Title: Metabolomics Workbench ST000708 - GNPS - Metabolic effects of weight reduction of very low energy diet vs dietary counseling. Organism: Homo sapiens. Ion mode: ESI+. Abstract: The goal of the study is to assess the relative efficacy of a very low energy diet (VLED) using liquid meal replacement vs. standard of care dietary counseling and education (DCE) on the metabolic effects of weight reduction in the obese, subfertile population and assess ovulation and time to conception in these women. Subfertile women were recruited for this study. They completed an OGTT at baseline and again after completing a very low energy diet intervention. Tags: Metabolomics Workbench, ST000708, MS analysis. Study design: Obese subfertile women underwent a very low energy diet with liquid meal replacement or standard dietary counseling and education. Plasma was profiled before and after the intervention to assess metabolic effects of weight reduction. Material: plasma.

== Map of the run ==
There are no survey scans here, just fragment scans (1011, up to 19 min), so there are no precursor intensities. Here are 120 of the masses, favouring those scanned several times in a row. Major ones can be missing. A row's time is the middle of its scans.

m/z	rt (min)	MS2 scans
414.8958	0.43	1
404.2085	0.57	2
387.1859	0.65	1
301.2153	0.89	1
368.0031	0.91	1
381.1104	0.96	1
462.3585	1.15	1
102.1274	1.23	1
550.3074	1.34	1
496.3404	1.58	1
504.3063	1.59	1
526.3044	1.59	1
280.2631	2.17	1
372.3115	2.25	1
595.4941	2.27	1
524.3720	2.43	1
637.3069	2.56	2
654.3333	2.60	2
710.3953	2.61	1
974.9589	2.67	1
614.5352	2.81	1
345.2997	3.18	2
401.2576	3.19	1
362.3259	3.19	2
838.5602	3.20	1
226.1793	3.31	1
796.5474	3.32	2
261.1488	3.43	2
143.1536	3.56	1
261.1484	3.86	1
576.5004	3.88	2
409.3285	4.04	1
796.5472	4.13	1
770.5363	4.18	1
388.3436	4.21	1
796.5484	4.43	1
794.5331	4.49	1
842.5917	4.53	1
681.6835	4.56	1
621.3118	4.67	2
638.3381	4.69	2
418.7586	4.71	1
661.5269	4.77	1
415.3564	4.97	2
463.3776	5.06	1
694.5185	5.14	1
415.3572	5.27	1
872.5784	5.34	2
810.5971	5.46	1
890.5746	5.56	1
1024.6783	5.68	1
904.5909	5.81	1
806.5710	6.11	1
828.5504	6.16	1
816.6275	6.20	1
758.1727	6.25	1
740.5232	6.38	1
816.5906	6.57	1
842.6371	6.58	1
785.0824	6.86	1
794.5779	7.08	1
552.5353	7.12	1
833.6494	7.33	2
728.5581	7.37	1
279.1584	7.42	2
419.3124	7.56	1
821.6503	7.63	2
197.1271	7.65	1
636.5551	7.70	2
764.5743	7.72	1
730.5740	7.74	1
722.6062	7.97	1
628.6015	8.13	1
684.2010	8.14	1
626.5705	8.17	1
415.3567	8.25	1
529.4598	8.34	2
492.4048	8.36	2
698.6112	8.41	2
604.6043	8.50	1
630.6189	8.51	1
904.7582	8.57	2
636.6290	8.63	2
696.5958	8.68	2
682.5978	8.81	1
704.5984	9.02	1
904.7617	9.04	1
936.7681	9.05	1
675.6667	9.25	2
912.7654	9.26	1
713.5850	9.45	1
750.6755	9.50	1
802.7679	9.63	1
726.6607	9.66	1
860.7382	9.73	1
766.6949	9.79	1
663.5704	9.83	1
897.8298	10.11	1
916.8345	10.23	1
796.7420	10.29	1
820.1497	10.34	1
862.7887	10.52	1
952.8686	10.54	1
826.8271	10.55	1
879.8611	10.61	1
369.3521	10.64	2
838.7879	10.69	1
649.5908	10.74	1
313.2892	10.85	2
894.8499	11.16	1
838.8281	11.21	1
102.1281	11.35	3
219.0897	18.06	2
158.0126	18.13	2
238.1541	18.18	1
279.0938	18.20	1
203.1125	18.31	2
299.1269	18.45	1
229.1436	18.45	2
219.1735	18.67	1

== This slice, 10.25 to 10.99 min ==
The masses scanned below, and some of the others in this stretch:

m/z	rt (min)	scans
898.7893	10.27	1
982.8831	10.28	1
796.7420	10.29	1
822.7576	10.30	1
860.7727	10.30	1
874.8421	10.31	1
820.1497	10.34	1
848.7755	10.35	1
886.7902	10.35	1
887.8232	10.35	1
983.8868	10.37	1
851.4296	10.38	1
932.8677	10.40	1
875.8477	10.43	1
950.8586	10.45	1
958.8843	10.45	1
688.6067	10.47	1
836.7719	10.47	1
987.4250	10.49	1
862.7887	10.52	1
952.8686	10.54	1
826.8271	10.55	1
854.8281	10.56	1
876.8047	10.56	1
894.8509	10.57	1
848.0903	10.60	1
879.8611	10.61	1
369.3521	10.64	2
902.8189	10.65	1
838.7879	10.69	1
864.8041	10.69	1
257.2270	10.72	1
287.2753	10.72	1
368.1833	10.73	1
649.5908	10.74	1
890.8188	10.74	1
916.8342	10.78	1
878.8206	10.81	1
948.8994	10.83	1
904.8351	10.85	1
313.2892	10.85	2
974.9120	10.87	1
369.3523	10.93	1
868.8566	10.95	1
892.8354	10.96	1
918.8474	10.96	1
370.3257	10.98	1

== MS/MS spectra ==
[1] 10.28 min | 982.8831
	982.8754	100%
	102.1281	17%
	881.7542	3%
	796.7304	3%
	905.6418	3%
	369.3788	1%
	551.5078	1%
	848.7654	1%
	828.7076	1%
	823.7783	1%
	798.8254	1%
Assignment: Best ion formula, uncertain: C63H116NO6+. This scan alone may not settle the call.
Peak assignments:
- m/z 982.8754 C63H116NO6+ precursor
- m/z 881.7542 C57H101O6+
- m/z 848.7654 C53H102NO6+
- m/z 828.7076 C52H94NO6+
- m/z 823.7783 C52H103O6+

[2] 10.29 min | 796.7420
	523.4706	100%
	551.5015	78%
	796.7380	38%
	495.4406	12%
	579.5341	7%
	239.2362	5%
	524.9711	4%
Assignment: triacylglycerol; TG 46:0; C49H94O6; [M+NH4]+.
Peak assignments:
- m/z 796.7380 C49H98NO6+ precursor
- m/z 579.5341 C37H71O4+
- m/z 551.5015 C35H67O4+
- m/z 523.4706 C33H63O4+
- m/z 495.4406 C31H59O4+
- m/z 239.2362 C16H31O+

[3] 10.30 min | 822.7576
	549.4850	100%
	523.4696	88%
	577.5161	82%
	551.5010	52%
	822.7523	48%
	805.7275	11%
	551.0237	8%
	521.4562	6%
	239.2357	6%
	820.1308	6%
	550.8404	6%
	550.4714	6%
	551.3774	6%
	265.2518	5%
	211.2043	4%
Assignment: triacylglycerol; TG 48:1; C51H96O6; [M+NH4]+.
Peak assignments:
- m/z 822.7523 C51H100NO6+ precursor
- m/z 805.7275 C51H97O6+ (loss of NH3)
- m/z 577.5161 C37H69O4+
- m/z 551.5010 C35H67O4+
- m/z 549.4850 C35H65O4+
- m/z 523.4696 C33H63O4+
- m/z 521.4562 C33H61O4+
- m/z 265.2518 C18H33O+
- m/z 239.2357 C16H31O+
- m/z 211.2043 C14H27O+

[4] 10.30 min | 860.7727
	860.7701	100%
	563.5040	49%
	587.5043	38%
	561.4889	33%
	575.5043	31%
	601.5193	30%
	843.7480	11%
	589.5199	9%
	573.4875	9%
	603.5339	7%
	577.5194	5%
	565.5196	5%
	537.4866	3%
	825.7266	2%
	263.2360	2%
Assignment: Lipid: TG 51:3 (C54H98O6, [M+NH4]+).
Peak assignments:
- m/z 860.7701 C54H102NO6+ precursor
- m/z 843.7480 C54H99O6+ (loss of NH3)
- m/z 825.7266 C54H97O5+ (loss of H2O + NH3)
- m/z 603.5339 C39H71O4+
- m/z 601.5193 C39H69O4+
- m/z 589.5199 C38H69O4+
- m/z 587.5043 C38H67O4+
- m/z 577.5194 C37H69O4+
- m/z 575.5043 C37H67O4+
- m/z 573.4875 C37H65O4+
- m/z 565.5196 C36H69O4+
- m/z 563.5040 C36H67O4+
- m/z 561.4889 C36H65O4+
- m/z 537.4866 C34H65O4+
- m/z 263.2360 C18H31O+

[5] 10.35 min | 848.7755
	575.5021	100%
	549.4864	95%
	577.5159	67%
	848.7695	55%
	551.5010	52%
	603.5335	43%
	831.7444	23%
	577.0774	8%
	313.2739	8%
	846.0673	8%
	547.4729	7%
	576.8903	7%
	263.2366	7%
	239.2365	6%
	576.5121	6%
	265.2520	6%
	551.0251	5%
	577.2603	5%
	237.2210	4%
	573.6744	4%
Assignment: Level 3: TG 50:2 | C53H98O6 | [M+NH4]+.
Peak assignments:
- m/z 848.7695 C53H102NO6+ precursor
- m/z 831.7444 C53H99O6+ (loss of NH3)
- m/z 603.5335 C39H71O4+
- m/z 577.5159 C37H69O4+
- m/z 575.5021 C37H67O4+
- m/z 551.5010 C35H67O4+
- m/z 549.4864 C35H65O4+
- m/z 547.4729 C35H63O4+
- m/z 313.2739 C19H37O3+
- m/z 265.2520 C18H33O+
- m/z 263.2366 C18H31O+
- m/z 239.2365 C16H31O+
- m/z 237.2210 C16H29O+

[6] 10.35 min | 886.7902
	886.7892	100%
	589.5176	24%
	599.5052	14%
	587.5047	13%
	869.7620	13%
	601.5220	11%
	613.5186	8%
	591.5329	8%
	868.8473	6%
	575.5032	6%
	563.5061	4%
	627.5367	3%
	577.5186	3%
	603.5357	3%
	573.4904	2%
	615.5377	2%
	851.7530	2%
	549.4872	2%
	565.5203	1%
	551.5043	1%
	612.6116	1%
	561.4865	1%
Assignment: Level 3: TG 53:4 | C56H100O6 | [M+NH4]+.
Peak assignments:
- m/z 886.7892 C56H104NO6+ precursor
- m/z 869.7620 C56H101O6+ (loss of NH3)
- m/z 851.7530 C56H99O5+ (loss of H2O + NH3)
- m/z 627.5367 C41H71O4+
- m/z 615.5377 C40H71O4+
- m/z 613.5186 C40H69O4+
- m/z 612.6116 C42H78NO+
- m/z 603.5357 C39H71O4+
- m/z 601.5220 C39H69O4+
- m/z 599.5052 C39H67O4+
- m/z 591.5329 C38H71O4+
- m/z 589.5176 C38H69O4+
- m/z 587.5047 C38H67O4+
- m/z 577.5186 C37H69O4+
- m/z 575.5032 C37H67O4+
- m/z 573.4904 C37H65O4+
- m/z 565.5203 C36H69O4+
- m/z 563.5061 C36H67O4+
- m/z 561.4865 C36H65O4+
- m/z 551.5043 C35H67O4+
- m/z 549.4872 C35H65O4+

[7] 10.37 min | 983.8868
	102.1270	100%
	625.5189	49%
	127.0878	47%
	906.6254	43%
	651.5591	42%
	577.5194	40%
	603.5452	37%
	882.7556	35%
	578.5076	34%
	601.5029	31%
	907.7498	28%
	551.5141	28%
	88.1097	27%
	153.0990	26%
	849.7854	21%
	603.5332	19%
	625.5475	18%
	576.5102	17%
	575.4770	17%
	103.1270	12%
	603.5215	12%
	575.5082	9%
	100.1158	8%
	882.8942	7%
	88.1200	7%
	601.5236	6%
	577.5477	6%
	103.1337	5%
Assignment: Best ion formula, uncertain: C63H116NO6+. What was isolated is the M+1 isotope of that ion.

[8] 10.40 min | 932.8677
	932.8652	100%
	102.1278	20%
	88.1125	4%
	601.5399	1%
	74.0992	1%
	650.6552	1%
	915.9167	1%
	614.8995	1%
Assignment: Best ion formula, uncertain: C59H114NO6+. This scan alone may not settle the call.
Peak assignments:
- m/z 932.8652 C59H114NO6+ precursor
- m/z 601.5399 C36H73O6+

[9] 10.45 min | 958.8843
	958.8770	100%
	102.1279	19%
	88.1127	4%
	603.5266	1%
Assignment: Best ion formula, uncertain: C61H116NO6+. This scan alone may not settle the call.

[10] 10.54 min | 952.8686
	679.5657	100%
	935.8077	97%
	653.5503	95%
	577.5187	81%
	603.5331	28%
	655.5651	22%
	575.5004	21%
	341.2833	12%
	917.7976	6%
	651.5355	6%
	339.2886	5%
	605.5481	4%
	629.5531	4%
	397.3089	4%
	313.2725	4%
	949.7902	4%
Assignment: Best ion formula, uncertain: C62H114NO5+. Another ion of the same compound would help confirm this.
Peak assignments:
- m/z 655.5651 C43H75O4+
- m/z 653.5503 C43H73O4+
- m/z 629.5531 C41H73O4+
- m/z 605.5481 C39H73O4+
- m/z 603.5331 C39H71O4+
- m/z 577.5187 C37H69O4+
- m/z 575.5004 C37H67O4+
- m/z 397.3089 C27H41O2+
- m/z 341.2833 C24H37O+
- m/z 339.2886 C21H39O3+
- m/z 313.2725 C19H37O3+

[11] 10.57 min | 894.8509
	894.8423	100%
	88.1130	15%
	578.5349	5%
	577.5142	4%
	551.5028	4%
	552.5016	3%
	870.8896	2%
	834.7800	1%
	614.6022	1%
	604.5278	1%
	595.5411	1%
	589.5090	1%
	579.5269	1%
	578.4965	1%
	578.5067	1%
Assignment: Best ion formula, uncertain: C56H112NO6+. This scan alone may not settle the call.
Peak assignments:
- m/z 894.8423 C56H112NO6+ precursor
- m/z 614.6022 C38H80NO4+
- m/z 552.5016 C34H66NO4+
- m/z 551.5028 C35H67O4+

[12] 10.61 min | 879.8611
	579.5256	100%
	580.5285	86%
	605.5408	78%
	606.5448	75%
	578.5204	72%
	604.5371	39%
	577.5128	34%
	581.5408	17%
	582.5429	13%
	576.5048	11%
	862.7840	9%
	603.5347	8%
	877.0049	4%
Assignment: Best ion formula, uncertain: C56H112NO5+. What was isolated is the M+1 isotope of that ion.

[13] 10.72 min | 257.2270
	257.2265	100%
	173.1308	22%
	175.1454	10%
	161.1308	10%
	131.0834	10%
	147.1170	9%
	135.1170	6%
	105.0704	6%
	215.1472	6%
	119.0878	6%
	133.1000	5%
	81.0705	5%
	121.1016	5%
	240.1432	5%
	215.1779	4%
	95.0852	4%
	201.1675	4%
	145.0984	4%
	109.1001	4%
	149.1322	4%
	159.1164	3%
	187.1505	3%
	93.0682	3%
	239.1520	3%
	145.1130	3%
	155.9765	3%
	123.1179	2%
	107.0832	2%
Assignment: [M+H-2H2O]+ of C19H32O2; best candidate, uncertain: Androstane-3,17-diol, CC12CCC3C(CCC4CC(O)CCC43C)C1CCC2O.
Candidates for C19H32O2 [M+H-2H2O]+, with the chance of each:
- Androstane-3,17-diol, CC12CCC3C(CCC4CC(O)CCC43C)C1CCC2O (65%)
- something else (35%)
Peak assignments:
- m/z 257.2265 C19H29+ precursor
- m/z 215.1779 C16H23+ (loss of C3H6)
- m/z 173.1308 C13H17+ (loss of C6H12)
- m/z 161.1308 C12H17+ (loss of C7H12)
- m/z 159.1164 C12H15+ (loss of C7H14)
- m/z 149.1322 C11H17+
- m/z 147.1170 C11H15+
- m/z 135.1170 C10H15+
- m/z 133.1000 C10H13+
- m/z 123.1179 C9H15+
- m/z 121.1016 C9H13+
- m/z 109.1001 C8H13+
- m/z 105.0704 C8H9+
- m/z 95.0852 C7H11+
- m/z 81.0705 C6H9+

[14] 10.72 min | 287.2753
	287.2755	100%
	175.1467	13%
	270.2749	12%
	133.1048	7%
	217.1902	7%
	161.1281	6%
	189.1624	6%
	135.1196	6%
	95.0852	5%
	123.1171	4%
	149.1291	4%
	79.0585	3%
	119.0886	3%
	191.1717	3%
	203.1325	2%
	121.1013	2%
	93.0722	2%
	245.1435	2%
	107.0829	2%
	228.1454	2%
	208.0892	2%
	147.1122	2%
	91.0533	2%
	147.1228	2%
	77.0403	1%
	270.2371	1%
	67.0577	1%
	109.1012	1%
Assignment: Best ion formula, uncertain: C21H35+. This scan alone may not settle the call.

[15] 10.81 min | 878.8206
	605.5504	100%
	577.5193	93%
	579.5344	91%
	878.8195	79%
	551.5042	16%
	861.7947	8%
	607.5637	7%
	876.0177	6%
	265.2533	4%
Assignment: triacylglycerol; TG 52:1; C55H104O6; [M+NH4]+.
Peak assignments:
- m/z 878.8195 C55H108NO6+ precursor
- m/z 861.7947 C55H105O6+ (loss of NH3)
- m/z 607.5637 C39H75O4+
- m/z 605.5504 C39H73O4+
- m/z 579.5344 C37H71O4+
- m/z 577.5193 C37H69O4+
- m/z 551.5042 C35H67O4+
- m/z 265.2533 C18H33O+

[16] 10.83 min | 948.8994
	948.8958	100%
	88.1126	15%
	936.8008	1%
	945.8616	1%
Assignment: Best ion formula, uncertain: C60H118NO6+. Class: Glycerolipids. This scan alone may not settle the call.

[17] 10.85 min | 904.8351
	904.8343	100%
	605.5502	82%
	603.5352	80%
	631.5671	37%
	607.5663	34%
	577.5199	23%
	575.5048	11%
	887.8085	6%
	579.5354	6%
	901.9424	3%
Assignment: Level 3: TG 54:2 | C57H106O6 | [M+NH4]+.
Peak assignments:
- m/z 904.8343 C57H110NO6+ precursor
- m/z 887.8085 C57H107O6+ (loss of NH3)
- m/z 631.5671 C41H75O4+
- m/z 607.5663 C39H75O4+
- m/z 605.5502 C39H73O4+
- m/z 603.5352 C39H71O4+
- m/z 579.5354 C37H71O4+
- m/z 577.5199 C37H69O4+
- m/z 575.5048 C37H67O4+

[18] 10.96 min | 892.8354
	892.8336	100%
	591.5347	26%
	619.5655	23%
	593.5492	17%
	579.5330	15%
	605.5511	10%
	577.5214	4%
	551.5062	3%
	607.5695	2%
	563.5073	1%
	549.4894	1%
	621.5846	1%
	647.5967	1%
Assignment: Lipid: TG 53:1 (C56H106O6, [M+NH4]+).
Peak assignments:
- m/z 892.8336 C56H110NO6+ precursor
- m/z 647.5967 C42H79O4+
- m/z 621.5846 C40H77O4+
- m/z 619.5655 C40H75O4+
- m/z 607.5695 C39H75O4+
- m/z 605.5511 C39H73O4+
- m/z 593.5492 C38H73O4+
- m/z 591.5347 C38H71O4+
- m/z 579.5330 C37H71O4+
- m/z 577.5214 C37H69O4+
- m/z 551.5062 C35H67O4+
- m/z 549.4894 C35H65O4+

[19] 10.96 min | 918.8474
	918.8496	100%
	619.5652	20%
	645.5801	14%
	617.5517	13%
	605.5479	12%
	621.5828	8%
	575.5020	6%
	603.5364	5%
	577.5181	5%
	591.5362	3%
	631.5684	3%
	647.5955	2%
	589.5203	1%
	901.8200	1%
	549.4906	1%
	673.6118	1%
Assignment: Level 3: TG 55:2 | C58H108O6 | [M+NH4]+.
Peak assignments:
- m/z 918.8496 C58H112NO6+ precursor
- m/z 901.8200 C58H109O6+ (loss of NH3)
- m/z 673.6118 C44H81O4+
- m/z 647.5955 C42H79O4+
- m/z 645.5801 C42H77O4+
- m/z 631.5684 C41H75O4+
- m/z 621.5828 C40H77O4+
- m/z 619.5652 C40H75O4+
- m/z 617.5517 C40H73O4+
- m/z 605.5479 C39H73O4+
- m/z 603.5364 C39H71O4+
- m/z 591.5362 C38H71O4+
- m/z 589.5203 C38H69O4+
- m/z 577.5181 C37H69O4+
- m/z 575.5020 C37H67O4+
- m/z 549.4906 C35H65O4+

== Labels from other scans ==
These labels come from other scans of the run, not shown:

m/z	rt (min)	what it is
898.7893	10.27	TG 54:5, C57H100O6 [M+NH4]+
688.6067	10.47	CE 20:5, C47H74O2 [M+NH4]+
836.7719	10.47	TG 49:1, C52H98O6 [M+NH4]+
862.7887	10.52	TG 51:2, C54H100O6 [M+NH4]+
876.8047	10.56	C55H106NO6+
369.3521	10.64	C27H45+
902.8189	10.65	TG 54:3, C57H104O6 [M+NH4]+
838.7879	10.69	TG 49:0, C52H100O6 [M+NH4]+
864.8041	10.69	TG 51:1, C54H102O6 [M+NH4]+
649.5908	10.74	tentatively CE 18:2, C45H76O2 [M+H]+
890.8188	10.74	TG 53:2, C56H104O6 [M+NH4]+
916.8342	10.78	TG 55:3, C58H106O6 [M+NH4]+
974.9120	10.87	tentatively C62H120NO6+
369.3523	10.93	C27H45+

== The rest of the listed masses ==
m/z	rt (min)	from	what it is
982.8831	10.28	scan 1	tentatively C63H116NO6+
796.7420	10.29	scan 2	TG 46:0, C49H94O6 [M+NH4]+
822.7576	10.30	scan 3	TG 48:1, C51H96O6 [M+NH4]+
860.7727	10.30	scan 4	TG 51:3, C54H98O6 [M+NH4]+
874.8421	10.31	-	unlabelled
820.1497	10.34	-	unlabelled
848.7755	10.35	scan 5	TG 50:2, C53H98O6 [M+NH4]+
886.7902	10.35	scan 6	TG 53:4, C56H100O6 [M+NH4]+
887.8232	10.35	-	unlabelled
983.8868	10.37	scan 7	perhaps an isotope peak of C63H116NO6+
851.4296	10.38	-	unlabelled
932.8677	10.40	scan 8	tentatively C59H114NO6+
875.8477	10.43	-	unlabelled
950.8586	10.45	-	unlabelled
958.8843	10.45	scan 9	tentatively C61H116NO6+
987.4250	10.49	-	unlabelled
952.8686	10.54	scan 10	tentatively C62H114NO5+
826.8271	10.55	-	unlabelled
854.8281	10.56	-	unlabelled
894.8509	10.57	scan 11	tentatively C56H112NO6+
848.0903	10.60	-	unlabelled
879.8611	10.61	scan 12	perhaps an isotope peak of C56H112NO5+
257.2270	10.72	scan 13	tentatively Androstane-3,17-diol, C19H32O2 [M+H-2H2O]+
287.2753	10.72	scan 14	tentatively C21H35+
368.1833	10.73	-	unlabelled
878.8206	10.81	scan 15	TG 52:1, C55H104O6 [M+NH4]+
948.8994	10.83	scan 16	tentatively C60H118NO6+
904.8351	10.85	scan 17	TG 54:2, C57H106O6 [M+NH4]+
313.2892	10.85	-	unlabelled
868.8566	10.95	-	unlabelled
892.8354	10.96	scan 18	TG 53:1, C56H106O6 [M+NH4]+
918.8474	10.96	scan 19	TG 55:2, C58H108O6 [M+NH4]+
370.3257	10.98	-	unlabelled